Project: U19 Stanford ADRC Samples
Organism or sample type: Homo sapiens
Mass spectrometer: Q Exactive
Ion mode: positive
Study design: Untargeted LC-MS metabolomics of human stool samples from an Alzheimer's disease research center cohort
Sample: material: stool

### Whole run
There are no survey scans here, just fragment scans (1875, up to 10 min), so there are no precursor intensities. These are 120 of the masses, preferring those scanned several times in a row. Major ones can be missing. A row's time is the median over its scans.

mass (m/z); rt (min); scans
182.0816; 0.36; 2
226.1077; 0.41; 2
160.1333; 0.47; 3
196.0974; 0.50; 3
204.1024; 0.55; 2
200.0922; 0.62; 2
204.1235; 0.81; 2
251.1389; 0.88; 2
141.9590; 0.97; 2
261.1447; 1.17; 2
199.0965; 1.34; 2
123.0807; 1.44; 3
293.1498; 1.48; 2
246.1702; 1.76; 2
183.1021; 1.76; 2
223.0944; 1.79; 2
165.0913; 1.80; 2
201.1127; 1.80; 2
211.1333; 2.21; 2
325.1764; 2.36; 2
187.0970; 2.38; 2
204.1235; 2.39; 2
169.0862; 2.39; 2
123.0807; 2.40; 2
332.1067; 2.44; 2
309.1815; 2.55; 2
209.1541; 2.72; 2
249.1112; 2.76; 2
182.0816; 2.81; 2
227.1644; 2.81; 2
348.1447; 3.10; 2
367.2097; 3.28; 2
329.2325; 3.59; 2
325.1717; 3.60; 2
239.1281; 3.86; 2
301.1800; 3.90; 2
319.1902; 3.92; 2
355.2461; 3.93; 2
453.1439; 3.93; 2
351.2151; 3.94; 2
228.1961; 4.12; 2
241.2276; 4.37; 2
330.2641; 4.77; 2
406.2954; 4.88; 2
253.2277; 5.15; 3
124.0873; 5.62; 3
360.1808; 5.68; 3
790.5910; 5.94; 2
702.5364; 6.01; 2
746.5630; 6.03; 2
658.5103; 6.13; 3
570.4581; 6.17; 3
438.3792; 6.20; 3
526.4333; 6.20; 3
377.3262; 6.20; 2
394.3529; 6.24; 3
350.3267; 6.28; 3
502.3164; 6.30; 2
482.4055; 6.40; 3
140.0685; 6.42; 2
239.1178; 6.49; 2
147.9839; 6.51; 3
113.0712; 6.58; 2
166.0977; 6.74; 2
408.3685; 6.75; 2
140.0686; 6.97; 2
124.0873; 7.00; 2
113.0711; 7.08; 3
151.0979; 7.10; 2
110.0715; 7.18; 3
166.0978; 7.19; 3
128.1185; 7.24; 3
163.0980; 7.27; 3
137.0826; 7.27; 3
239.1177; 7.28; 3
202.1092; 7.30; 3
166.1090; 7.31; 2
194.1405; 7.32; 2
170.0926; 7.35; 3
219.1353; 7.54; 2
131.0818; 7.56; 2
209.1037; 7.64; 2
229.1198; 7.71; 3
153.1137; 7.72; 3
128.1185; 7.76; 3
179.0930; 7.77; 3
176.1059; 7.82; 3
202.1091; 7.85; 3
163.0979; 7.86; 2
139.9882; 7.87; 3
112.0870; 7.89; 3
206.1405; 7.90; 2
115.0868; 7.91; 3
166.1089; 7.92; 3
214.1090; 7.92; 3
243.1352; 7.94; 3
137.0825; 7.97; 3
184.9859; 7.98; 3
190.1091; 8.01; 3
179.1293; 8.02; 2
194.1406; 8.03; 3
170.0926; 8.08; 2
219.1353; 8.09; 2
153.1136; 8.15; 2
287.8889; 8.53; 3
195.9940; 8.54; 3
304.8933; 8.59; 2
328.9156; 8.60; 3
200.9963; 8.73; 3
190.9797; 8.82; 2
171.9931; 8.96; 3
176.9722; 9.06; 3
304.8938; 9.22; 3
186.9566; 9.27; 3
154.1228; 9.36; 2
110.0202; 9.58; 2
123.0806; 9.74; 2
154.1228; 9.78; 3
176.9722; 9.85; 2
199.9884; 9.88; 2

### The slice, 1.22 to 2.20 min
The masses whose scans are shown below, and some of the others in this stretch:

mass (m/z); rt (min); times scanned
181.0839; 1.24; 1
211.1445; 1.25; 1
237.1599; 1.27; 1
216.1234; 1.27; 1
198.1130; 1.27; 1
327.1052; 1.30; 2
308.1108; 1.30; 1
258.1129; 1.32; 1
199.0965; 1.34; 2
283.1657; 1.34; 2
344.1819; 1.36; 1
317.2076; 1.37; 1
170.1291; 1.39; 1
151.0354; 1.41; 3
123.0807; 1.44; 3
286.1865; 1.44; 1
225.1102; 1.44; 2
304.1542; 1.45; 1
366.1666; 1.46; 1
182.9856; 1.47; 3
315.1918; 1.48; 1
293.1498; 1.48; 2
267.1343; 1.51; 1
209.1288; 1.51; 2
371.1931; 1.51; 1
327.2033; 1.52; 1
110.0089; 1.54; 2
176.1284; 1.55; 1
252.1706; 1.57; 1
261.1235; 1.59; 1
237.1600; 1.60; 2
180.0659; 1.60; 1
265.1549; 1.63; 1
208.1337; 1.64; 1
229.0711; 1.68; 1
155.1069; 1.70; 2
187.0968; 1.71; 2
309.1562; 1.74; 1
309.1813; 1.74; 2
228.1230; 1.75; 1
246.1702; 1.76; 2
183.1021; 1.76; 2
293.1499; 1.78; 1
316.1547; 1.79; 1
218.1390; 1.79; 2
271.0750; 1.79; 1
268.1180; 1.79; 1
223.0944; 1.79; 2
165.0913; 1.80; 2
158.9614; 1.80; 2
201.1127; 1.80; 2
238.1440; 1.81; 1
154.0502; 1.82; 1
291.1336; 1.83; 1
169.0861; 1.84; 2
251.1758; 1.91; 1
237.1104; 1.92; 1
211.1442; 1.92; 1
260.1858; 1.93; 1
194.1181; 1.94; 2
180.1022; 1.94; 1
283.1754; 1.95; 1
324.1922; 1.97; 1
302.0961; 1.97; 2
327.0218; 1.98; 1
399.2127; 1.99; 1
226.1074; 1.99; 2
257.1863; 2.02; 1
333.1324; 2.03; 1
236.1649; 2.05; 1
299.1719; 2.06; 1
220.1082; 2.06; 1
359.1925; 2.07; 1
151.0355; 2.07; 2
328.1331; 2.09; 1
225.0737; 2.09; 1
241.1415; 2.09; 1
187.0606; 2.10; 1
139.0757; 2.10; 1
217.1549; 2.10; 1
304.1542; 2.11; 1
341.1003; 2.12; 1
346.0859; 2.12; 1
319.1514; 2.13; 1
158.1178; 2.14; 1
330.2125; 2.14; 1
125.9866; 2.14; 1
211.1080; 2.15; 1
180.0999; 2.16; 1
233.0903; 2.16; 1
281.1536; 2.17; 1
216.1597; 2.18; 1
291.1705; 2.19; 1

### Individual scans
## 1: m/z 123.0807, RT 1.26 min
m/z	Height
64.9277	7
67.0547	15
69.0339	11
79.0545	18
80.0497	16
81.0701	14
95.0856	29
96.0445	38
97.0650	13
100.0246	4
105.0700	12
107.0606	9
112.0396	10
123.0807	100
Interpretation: Composition C8H11O+; not identified further.
Peaks:
67.0547: C5H7+ (loss of C3H4O)
69.0339: C4H5O+ (loss of C4H6)
79.0545: C6H7+ (loss of C2H4O)
81.0701: C6H9+ (loss of C2H2O)
95.0856: C7H11+ (loss of CO)
97.0650: C6H9O+ (loss of C2H2)
105.0700: C8H9+ (loss of H2O)
123.0807: C8H11O+ (precursor)

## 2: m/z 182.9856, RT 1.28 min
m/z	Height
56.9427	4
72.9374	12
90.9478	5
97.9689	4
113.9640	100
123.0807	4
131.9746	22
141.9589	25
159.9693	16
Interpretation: Reads as inorganic or metal-containing ion.

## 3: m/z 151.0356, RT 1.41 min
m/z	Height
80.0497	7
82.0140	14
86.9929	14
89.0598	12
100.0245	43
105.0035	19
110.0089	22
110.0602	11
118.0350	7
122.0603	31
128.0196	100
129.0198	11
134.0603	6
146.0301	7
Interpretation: Probably not a sample metabolite as such: magnesium adduct ion, MgC5H7N2O2+.

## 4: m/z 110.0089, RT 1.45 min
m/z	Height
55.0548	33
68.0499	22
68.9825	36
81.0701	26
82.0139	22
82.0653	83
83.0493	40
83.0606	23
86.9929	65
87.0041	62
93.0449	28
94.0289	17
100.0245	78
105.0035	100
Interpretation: Probably not a sample metabolite as such: magnesium adduct ion, MgC3H4NO2+.

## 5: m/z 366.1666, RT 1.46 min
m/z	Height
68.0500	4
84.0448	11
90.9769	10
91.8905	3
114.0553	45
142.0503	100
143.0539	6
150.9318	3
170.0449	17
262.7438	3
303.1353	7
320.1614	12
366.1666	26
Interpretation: Formula C17H23N3O6 ([M+H]+), rings plus double bonds: 8. No structure assigned.
Peaks:
84.0448: C4H6NO+
114.0553: C5H8NO2+
142.0503: C6H8NO3+
170.0449: C7H8NO4+ (loss of C10H16N2O2)
303.1353: C16H19N2O4+ (loss of CH5NO2)
320.1614: C16H22N3O4+ (loss of CH2O2)
366.1666: C17H24N3O6+ (precursor)

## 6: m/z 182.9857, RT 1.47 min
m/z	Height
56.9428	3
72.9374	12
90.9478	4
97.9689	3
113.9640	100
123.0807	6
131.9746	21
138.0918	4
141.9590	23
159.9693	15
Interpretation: Reads as inorganic or metal-containing ion.

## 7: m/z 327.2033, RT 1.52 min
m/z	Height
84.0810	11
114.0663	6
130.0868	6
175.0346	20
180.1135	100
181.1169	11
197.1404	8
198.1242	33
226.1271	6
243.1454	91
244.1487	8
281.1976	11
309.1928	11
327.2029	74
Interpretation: Best ion formula, uncertain: C15H27N4O4+. Likely class: Carboxylic acids and derivatives.
Peaks:
84.0810: C5H10N+
114.0663: C4H8N3O+
130.0868: C6H12NO2+ (loss of C9H15N3O2)
180.1135: C9H14N3O+ (loss of C6H13NO3)
197.1404: C9H17N4O+ (loss of C6H10O3)
198.1242: C9H16N3O2+ (loss of C6H11NO2)
243.1454: C10H19N4O3+ (loss of C5H8O)
281.1976: C14H25N4O2+ (loss of CH2O2)
309.1928: C15H25N4O3+ (loss of H2O)
327.2029: C15H27N4O4+ (precursor)

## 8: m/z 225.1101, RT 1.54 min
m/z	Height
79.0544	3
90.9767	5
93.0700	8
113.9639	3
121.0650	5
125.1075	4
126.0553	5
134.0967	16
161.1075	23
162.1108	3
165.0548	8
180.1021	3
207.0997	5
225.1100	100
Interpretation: Losses from the precursor: H2O to 207.0997. By mass alone: 161.1075 C10H13N2+, 134.0967 C9H12N+. No formula scored well. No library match.

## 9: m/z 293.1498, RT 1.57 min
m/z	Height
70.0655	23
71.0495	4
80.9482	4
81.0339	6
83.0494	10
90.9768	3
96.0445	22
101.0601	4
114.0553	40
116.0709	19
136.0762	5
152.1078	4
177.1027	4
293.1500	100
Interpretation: Best ion formula, uncertain: C15H21N2O4+. A better scan would help confirm this.
Peaks:
70.0655: C4H8N+
71.0495: C4H7O+
81.0339: C5H5O+
83.0494: C5H7O+
96.0445: C5H6NO+ (loss of C10H15NO3)
101.0601: C5H9O2+ (loss of C10H12N2O2)
114.0553: C5H8NO2+ (loss of C10H13NO2)
116.0709: C5H10NO2+ (loss of C10H11NO2)
136.0762: C8H10NO+ (loss of C7H11NO3)
152.1078: C9H14NO+ (loss of C6H7NO3)
177.1027: C10H13N2O+ (loss of C5H8O3)
293.1500: C15H21N2O4+ (precursor)

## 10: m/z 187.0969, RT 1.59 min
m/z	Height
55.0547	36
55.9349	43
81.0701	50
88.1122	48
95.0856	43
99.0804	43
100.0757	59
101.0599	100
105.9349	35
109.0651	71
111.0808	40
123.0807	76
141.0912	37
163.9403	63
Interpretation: Losses from the precursor: CH2O2 to 141.0912, CH2O2 + H2O to 123.0807, C5H8O4 to 55.0547. By mass alone: 141.0912 C8H13O2+, 123.0807 C8H11O+, 111.0808 C7H11O+, 109.0651 C7H9O+, 101.0599 C5H9O2+, 99.0804 C6H11O+, 95.0856 C7H11+, 81.0701 C6H9+, 55.0547 C4H7+. No formula scored well. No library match.

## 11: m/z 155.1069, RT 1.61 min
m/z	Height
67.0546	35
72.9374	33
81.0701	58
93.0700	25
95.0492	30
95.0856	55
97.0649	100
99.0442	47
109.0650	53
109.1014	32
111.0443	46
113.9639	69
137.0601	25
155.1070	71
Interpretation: Losses from the precursor: CH2O2 to 109.1014, C2H6O to 109.0650, C4H8 to 99.0442, C2H4O2 to 95.0856. By mass alone: 111.0443 C6H7O2+, 109.1014 C8H13+, 109.0650 C7H9O+, 99.0442 C5H7O2+, 97.0649 C6H9O+, 95.0856 C7H11+, 95.0492 C6H7O+, 93.0700 C7H9+, 81.0701 C6H9+, 67.0546 C5H7+. No formula scored well. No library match.

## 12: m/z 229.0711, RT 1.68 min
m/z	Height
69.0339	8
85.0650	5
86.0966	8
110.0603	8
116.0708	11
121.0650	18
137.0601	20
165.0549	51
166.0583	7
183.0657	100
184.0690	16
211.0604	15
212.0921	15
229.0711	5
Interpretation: Likely formula C10H12O6 ([M+H]+, ion C10H13O6+).
Candidates for C10H12O6 [M+H]+, with the chance of each:
CC1(C(=O)O)C=C(O)C(C)(C(=O)O)C=C1O: 0.20
O=C(O)C1CC2(C(=O)O)C=CC(O)C(C2)O1: 0.17
not listed: 0.63
Peaks:
69.0339: C4H5O+ (loss of C6H8O5)
85.0650: C5H9O+ (loss of C5H4O5)
121.0650: C8H9O+ (loss of C2H4O5)
137.0601: C8H9O2+ (loss of C2H4O4)
165.0549: C9H9O3+ (loss of CH2O2 + H2O)
183.0657: C9H11O4+ (loss of CH2O2)
211.0604: C10H11O5+ (loss of H2O)
229.0711: C10H13O6+ (precursor)

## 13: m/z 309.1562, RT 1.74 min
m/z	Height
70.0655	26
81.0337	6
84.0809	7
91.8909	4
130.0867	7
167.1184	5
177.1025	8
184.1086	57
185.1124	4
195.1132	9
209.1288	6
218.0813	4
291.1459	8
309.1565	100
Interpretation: Best ion formula, uncertain: C14H21N4O4+.
Candidates for C14H20N4O4 [M+H]+, with the chance of each:
O=C1NCC(=O)N2CCCC2C(=O)NCC(=O)N2CCCC12: 0.16
O=C1CNC(=O)C2CCCN2C(=O)C2CCCN2C(=O)CN1 (in silico): 0.08
not listed: 0.76
Peaks:
70.0655: C4H8N+
81.0337: C5H5O+
84.0809: C5H10N+
130.0867: C6H12NO2+ (loss of C8H9N3O2)
167.1184: C9H15N2O+ (loss of C5H6N2O3)
177.1025: C10H13N2O+ (loss of C4H8N2O3)
184.1086: C8H14N3O2+ (loss of C6H7NO2)
195.1132: C10H15N2O2+ (loss of C4H6N2O2)
209.1288: C11H17N2O2+ (loss of C3H4N2O2)
218.0813: C12H12NO3+ (loss of C2H9N3O)
291.1459: C14H19N4O3+ (loss of H2O)
309.1565: C14H21N4O4+ (precursor)

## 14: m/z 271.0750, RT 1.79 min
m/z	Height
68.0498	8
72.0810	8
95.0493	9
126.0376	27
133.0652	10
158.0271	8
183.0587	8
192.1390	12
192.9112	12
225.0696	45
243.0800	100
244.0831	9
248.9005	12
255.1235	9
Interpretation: Best ion formula, uncertain: C11H15N2O4S+.
Peaks:
68.0498: C4H6N+
72.0810: C4H10N+ (loss of C7H5NO4S)
95.0493: C6H7O+ (loss of C5H8N2O3S)
126.0376: C6H8NS+ (loss of C5H7NO4)
133.0652: C9H9O+ (loss of C2H6N2O3S)
158.0271: C6H8NO2S+ (loss of C5H7NO2)
183.0587: C8H11N2OS+ (loss of C3H4O3)
225.0696: C10H13N2O2S+ (loss of CH2O2)
243.0800: C10H15N2O3S+ (loss of CO)

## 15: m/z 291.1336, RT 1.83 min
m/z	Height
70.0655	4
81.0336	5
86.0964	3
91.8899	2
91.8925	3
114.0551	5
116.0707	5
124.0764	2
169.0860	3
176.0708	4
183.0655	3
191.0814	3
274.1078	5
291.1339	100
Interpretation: Best ion formula, uncertain: C15H19N2O4+.
Peaks:
70.0655: C4H8N+
81.0336: C5H5O+
86.0964: C5H12N+
114.0551: C5H8NO2+ (loss of C10H11NO2)
116.0707: C5H10NO2+ (loss of C10H9NO2)
124.0764: C7H10NO+ (loss of C8H9NO3)
169.0860: C9H13O3+ (loss of C6H6N2O)
176.0708: C10H10NO2+ (loss of C5H9NO2)
183.0655: C9H11O4+ (loss of C6H8N2)
191.0814: C10H11N2O2+ (loss of C5H8O2)
274.1078: C15H16NO4+ (loss of NH3)
291.1339: C15H19N2O4+ (precursor)

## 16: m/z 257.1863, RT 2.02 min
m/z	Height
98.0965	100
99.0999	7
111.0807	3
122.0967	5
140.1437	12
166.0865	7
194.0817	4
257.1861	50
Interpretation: Likely formula C13H24N2O3 ([M+H]+, ion C13H25N2O3+). Likely class: Carboxylic acids and derivatives.
Peaks:
98.0965: C6H12N+ (loss of C7H13NO3)
122.0967: C8H12N+ (loss of C5H13NO3)
140.1437: C9H18N+ (loss of C4H7NO3)
257.1861: C13H25N2O3+ (precursor)

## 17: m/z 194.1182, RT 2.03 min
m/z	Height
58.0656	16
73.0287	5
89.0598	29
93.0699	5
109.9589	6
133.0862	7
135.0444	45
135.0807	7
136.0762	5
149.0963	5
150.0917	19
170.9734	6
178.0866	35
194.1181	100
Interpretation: Likely formula C11H15NO2 ([M+H]+, ion C11H16NO2+).
Peaks:
58.0656: C3H8N+ (loss of C8H8O2)
73.0287: C3H5O2+ (loss of C8H11N)
93.0699: C7H9+ (loss of C4H7NO2)
135.0444: C8H7O2+ (loss of C3H9N)
135.0807: C9H11O+ (loss of C2H5NO)
136.0762: C8H10NO+ (loss of C3H6O)
149.0963: C10H13O+ (loss of CH3NO)
150.0917: C9H12NO+ (loss of C2H4O)
178.0866: C10H12NO2+ (loss of CH4)
194.1181: C11H16NO2+ (precursor)

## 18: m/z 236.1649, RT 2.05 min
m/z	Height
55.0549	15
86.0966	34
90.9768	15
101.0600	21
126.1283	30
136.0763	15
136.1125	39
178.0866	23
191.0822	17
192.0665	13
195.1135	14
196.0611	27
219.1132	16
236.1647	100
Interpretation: Composition C14H22NO2+; not identified further.
Peaks:
55.0549: C4H7+ (loss of C10H15NO2)
86.0966: C5H12N+ (loss of C9H10O2)
101.0600: C5H9O2+ (loss of C9H13N)
126.1283: C8H16N+ (loss of C6H6O2)
136.0763: C8H10NO+ (loss of C6H12O)
136.1125: C9H14N+ (loss of C5H8O2)
178.0866: C10H12NO2+ (loss of C4H10)
236.1647: C14H22NO2+ (precursor)

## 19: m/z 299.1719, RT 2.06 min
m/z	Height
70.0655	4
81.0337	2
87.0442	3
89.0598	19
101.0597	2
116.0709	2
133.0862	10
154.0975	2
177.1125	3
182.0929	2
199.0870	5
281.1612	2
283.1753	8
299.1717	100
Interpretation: Best ion formula, uncertain: C13H23N4O4+. This spectrum alone may not be enough to confirm it.
Peaks:
70.0655: C4H8N+
81.0337: C5H5O+
87.0442: C4H7O2+
89.0598: C4H9O2+
101.0597: C5H9O2+ (loss of C8H14N4O2)
116.0709: C5H10NO2+ (loss of C8H13N3O2)
133.0862: C6H13O3+ (loss of C7H10N4O)
154.0975: C7H12N3O+ (loss of C6H11NO3)
177.1125: C8H17O4+ (loss of C5H6N4)
182.0929: C8H12N3O2+ (loss of C5H11NO2)
199.0870: C12H11N2O+
281.1612: C13H21N4O3+ (loss of H2O)
299.1717: C13H23N4O4+ (precursor)

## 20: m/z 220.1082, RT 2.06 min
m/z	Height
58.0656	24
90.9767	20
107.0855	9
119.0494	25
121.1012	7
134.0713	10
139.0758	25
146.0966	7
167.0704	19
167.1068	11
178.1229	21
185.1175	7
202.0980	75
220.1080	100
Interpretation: Best ion formula, uncertain: C11H14N3O2+.
Peaks:
58.0656: C3H8N+ (loss of C8H6N2O2)
107.0855: C8H11+ (loss of C3H3N3O2)
119.0494: C8H7O+ (loss of C3H7N3O)
121.1012: C9H13+ (loss of C2HN3O2)
134.0713: C7H8N3+ (loss of C4H6O2)
139.0758: C8H11O2+ (loss of C3H3N3)
146.0966: C10H12N+ (loss of CH2N2O2)
202.0980: C11H12N3O+ (loss of H2O)
220.1080: C11H14N3O2+ (precursor)

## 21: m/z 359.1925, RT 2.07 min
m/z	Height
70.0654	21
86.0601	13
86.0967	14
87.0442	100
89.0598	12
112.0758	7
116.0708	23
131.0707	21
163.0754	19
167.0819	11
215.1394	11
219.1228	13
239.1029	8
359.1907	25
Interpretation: By mass alone: 167.0819 C8H11N2O2+, 131.0707 C6H11O3+, 116.0708 C5H10NO2+, 112.0758 C6H10NO+, 89.0598 C4H9O2+, 87.0442 C4H7O2+, 86.0967 C5H12N+, 86.0601 C4H8NO+, 70.0654 C4H8N+. Possible markers: 70.0654 (proline immonium). Formula candidates: C15H27N4O6+ 0.45. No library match.

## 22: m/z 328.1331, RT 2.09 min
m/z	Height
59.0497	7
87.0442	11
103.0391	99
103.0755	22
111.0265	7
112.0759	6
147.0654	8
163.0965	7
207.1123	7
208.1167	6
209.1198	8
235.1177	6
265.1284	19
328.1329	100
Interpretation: Formula candidates: C14H22N3O4S+ 0.77. The first would be C14H21N3O4S as [M+H]+. If C14H22N3O4S+: fragment formulas: 208.1167 C12H18NS+, 207.1123 C11H15N2O2+, 163.0965 C7H15O4+, 147.0654 C6H11O4+, 112.0759 C6H10NO+, 111.0265 C6H7S+, 103.0755 C5H11O2+, 103.0391 C4H7O3+, 87.0442 C4H7O2+, 59.0497 C3H7O+. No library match.

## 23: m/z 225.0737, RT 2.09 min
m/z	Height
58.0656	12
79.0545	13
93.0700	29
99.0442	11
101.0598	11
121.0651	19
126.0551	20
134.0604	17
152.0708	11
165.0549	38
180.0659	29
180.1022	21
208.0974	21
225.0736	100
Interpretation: Likely formula C9H14O5 ([M+Na]+, ion C9H14NaO5+).

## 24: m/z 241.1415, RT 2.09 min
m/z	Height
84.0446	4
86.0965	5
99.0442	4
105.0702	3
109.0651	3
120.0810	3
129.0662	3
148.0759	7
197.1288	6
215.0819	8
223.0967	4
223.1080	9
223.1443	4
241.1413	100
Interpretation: By mass alone: 120.0810 C8H10N+, 86.0965 C5H12N+. Possible markers: 120.0810 (phenylalanine immonium), 86.0965 (leucine or isoleucine immonium). No formula scored well. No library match.

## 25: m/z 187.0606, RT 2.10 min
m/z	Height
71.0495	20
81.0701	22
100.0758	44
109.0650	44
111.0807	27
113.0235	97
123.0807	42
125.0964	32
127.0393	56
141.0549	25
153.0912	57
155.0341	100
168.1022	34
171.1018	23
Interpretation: Likely formula C8H10O5 ([M+H]+, ion C8H11O5+).
Candidates for C8H10O5 [M+H]+, with the chance of each:
methyl 2-(3-methoxy-5-oxo-2H-furan-2-yl)acetate, COC(=O)CC1OC(=O)C=C1OC: 0.33
methyl 2-(4-hydroxy-3-methyl-5-oxo-2H-furan-2-yl)acetate, COC(=O)CC1OC(=O)C(O)=C1C: 0.04
methyl 3-(2,5-dioxooxolan-3-yl)propanoate, COC(=O)CCC1CC(=O)OC1=O: 0.03
not listed: 0.60
Peaks:
71.0495: C4H7O+ (loss of C4H4O4)
81.0701: C6H9+ (loss of C2H2O5)
109.0650: C7H9O+ (loss of CH2O4)
113.0235: C5H5O3+ (loss of C3H6O2)
127.0393: C6H7O3+ (loss of C2H4O2)
141.0549: C7H9O3+ (loss of CH2O2)
155.0341: C7H7O4+ (loss of CH4O)

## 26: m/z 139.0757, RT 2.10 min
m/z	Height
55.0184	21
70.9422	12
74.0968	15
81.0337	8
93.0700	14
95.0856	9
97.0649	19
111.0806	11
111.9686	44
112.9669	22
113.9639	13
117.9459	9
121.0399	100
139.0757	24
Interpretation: Composition C8H11O2+; not identified further. May be an in-source fragment. Much of the strong signal is not assigned to this ion.

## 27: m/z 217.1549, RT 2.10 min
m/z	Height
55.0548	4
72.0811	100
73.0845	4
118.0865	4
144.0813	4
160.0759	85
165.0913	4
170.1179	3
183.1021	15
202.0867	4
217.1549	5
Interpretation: Likely formula C10H20N2O3 ([M+H]+, ion C10H21N2O3+). Likely class: Carboxylic acids and derivatives.
Candidates for C10H20N2O3 [M+H]+, with the chance of each:
Valylvaline, CC(C)C(N)C(=O)NC(C(=O)O)C(C)C: 0.18
2-(2-aminopentanoylamino)-3-methylbutanoic acid, CCCC(N)C(=O)NC(C(=O)O)C(C)C: 0.05
not listed: 0.77
Peaks:
55.0548: C4H7+ (loss of C6H14N2O3)
72.0811: C4H10N+ (loss of C6H11NO3)
118.0865: C5H12NO2+ (loss of C5H9NO)
217.1549: C10H21N2O3+ (precursor)

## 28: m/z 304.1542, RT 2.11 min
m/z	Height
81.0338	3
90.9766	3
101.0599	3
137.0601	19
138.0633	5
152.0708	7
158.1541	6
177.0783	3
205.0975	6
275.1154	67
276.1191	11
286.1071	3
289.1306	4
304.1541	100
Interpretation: Likely formula C17H21NO4 ([M+H]+, ion C17H22NO4+). A better scan would help confirm this.
Peaks:
81.0338: C5H5O+
101.0599: C5H9O2+
137.0601: C8H9O2+ (loss of C9H13NO2)
152.0708: C8H10NO2+ (loss of C9H12O2)
275.1154: C15H17NO4+•
304.1541: C17H22NO4+ (precursor)

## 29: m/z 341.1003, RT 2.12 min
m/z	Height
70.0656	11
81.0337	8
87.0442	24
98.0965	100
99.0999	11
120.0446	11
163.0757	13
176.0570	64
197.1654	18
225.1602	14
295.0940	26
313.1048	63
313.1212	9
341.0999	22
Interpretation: Best ion formula, uncertain: C15H13N6O4+.
Peaks:
81.0337: C5H5O+
87.0442: C4H7O2+
120.0446: C7H6NO+
176.0570: C7H6N5O+ (loss of C8H7NO3)
295.0940: C14H11N6O2+ (loss of CH2O2)
313.1048: C14H13N6O3+ (loss of CO)
341.0999: C15H13N6O4+ (precursor)

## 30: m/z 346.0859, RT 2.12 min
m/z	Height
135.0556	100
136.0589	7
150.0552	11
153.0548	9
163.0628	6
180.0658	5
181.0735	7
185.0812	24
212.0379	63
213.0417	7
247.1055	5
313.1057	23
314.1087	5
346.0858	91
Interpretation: Likely formula C16H15N3O4S ([M+H]+, ion C16H16N3O4S+). Likely class: Benzimidazoles.
Peaks:
135.0556: C7H7N2O+
150.0552: C8H8NO2+ (loss of C8H8N2O2S)
153.0548: C8H9O3+ (loss of C8H7N3OS)
180.0658: C9H10NO3+ (loss of C7H6N2OS)
212.0379: C9H10NO3S+ (loss of C7H6N2O)
313.1057: C16H15N3O4+•
346.0858: C16H16N3O4S+ (precursor)

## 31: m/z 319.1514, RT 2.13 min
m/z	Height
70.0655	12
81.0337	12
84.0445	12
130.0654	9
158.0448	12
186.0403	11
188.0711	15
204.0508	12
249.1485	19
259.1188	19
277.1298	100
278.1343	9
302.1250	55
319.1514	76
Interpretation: Best ion formula, uncertain: C14H19N6O3+. A better scan would help confirm this.
Peaks:
70.0655: C4H8N+
81.0337: C5H5O+
84.0445: C4H6NO+
130.0654: C9H8N+ (loss of C5H11N5O3)
188.0711: C11H10NO2+ (loss of C3H9N5O)
249.1485: C13H19N3O2+•
259.1188: C13H15N4O2+ (loss of CH4N2O)
277.1298: C13H17N4O3+ (loss of CH2N2)
302.1250: C14H16N5O3+ (loss of NH3)
319.1514: C14H19N6O3+ (precursor)

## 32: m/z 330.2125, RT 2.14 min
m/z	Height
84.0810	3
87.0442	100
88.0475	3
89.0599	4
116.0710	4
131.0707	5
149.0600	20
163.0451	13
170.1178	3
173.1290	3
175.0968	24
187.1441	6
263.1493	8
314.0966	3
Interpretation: By mass alone: 87.0442 C4H7O2+. No formula scored well. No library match.

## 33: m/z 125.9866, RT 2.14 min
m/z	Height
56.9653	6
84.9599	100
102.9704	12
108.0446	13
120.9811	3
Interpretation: Probably not a sample metabolite as such: calcium adduct ion, CaC3H4NO2+.

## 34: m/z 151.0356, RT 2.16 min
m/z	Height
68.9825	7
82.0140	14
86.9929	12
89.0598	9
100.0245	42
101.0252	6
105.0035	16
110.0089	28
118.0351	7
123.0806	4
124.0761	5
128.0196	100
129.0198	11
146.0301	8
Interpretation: Probably not a sample metabolite as such: magnesium adduct ion, MgC5H7N2O2+.

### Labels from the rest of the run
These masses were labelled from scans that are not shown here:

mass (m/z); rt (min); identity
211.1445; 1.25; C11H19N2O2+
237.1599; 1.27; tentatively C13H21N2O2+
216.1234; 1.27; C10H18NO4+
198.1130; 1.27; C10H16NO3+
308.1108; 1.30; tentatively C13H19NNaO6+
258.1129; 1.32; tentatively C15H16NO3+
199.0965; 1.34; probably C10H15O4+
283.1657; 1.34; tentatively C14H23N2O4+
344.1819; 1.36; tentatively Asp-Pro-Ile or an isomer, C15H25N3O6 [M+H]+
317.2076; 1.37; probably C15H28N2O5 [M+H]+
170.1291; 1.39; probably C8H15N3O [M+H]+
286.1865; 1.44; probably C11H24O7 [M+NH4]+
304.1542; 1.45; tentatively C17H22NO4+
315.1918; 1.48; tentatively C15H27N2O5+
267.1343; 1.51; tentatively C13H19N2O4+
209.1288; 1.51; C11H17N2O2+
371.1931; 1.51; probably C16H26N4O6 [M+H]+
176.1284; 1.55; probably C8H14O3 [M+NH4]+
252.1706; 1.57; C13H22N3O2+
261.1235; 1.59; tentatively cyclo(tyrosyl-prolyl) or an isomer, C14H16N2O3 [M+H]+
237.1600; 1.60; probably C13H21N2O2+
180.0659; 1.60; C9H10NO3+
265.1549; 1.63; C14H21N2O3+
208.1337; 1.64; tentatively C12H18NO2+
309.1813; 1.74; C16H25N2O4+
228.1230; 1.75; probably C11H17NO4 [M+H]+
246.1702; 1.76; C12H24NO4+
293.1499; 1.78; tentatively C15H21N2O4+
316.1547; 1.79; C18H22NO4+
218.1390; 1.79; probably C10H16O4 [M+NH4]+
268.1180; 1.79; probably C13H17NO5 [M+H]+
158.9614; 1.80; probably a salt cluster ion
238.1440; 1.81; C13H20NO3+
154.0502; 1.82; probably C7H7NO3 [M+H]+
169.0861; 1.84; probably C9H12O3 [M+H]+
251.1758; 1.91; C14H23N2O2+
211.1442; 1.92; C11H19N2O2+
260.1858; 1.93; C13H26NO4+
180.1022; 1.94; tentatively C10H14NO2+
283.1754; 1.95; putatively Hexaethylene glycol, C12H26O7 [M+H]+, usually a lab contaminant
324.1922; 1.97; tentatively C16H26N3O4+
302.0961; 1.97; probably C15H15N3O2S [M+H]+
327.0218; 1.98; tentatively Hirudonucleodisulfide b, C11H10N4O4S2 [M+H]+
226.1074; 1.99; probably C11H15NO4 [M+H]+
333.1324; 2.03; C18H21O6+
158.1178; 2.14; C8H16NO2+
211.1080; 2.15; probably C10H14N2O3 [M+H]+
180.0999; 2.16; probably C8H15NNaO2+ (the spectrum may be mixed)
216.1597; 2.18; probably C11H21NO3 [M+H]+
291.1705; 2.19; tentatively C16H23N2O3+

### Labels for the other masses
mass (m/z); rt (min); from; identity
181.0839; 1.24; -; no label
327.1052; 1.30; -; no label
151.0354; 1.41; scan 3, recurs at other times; probably a magnesium adduct ion (perhaps background, or a peak's tail)
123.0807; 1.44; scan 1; C8H11O+
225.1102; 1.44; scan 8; no label
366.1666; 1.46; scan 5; probably C17H23N3O6 [M+H]+
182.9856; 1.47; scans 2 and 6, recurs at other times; probably an inorganic or metal-containing ion (perhaps background, or a peak's tail)
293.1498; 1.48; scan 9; tentatively C15H21N2O4+
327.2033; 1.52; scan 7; tentatively C15H27N4O4+
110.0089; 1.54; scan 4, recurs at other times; probably a magnesium adduct ion (perhaps background, or a peak's tail)
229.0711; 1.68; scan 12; probably C10H12O6 [M+H]+
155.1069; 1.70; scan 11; no label
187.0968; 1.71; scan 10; no label
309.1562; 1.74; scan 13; tentatively C14H21N4O4+
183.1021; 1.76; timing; probably [M+H-H2O]+ of the molecule that gives 218.1390 (C10H16O4)
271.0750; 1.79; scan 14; tentatively C11H15N2O4S+
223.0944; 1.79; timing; probably [M+Na]+ of the molecule that gives 218.1390 (C10H16O4)
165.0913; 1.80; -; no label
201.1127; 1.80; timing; probably [M+H]+ of the molecule that gives 218.1390 (C10H16O4)
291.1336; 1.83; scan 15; tentatively C15H19N2O4+
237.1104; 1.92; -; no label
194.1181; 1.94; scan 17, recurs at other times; probably C11H15NO2 [M+H]+ (perhaps background, or a peak's tail)
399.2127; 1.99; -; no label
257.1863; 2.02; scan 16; probably C13H24N2O3 [M+H]+
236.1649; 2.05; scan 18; C14H22NO2+
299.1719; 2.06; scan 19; tentatively C13H23N4O4+
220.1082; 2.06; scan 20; tentatively C11H14N3O2+
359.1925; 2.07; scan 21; no label
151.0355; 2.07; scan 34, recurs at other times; probably a magnesium adduct ion (perhaps background, or a peak's tail)
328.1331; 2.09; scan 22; no label
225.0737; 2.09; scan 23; probably C9H14O5 [M+Na]+
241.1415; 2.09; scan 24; no label
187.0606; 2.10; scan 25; probably C8H10O5 [M+H]+
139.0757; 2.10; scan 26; probably C8H11O2+ (the spectrum may be mixed)
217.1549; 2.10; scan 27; probably C10H20N2O3 [M+H]+
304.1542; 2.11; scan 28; probably C17H21NO4 [M+H]+
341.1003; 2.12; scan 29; tentatively C15H13N6O4+
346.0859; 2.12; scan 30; probably C16H15N3O4S [M+H]+
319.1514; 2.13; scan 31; tentatively C14H19N6O3+
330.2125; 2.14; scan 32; no label
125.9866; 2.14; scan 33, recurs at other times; probably a calcium adduct ion (perhaps background, or a peak's tail)
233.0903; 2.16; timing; probably [M+Na]+ of the molecule that gives 211.1080 (C10H14N2O3)
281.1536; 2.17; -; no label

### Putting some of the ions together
- At 1.79 min, 4 masses probably come from one molecule, C10H16O4: 218.1390 [M+NH4]+, 201.1127 [M+H]+, 223.0944 [M+Na]+ and 183.1021 [M+H-H2O]+.
- At 2.15 min, 2 masses probably come from one molecule, C10H14N2O3: 211.1080 [M+H]+ and 233.0903 [M+Na]+.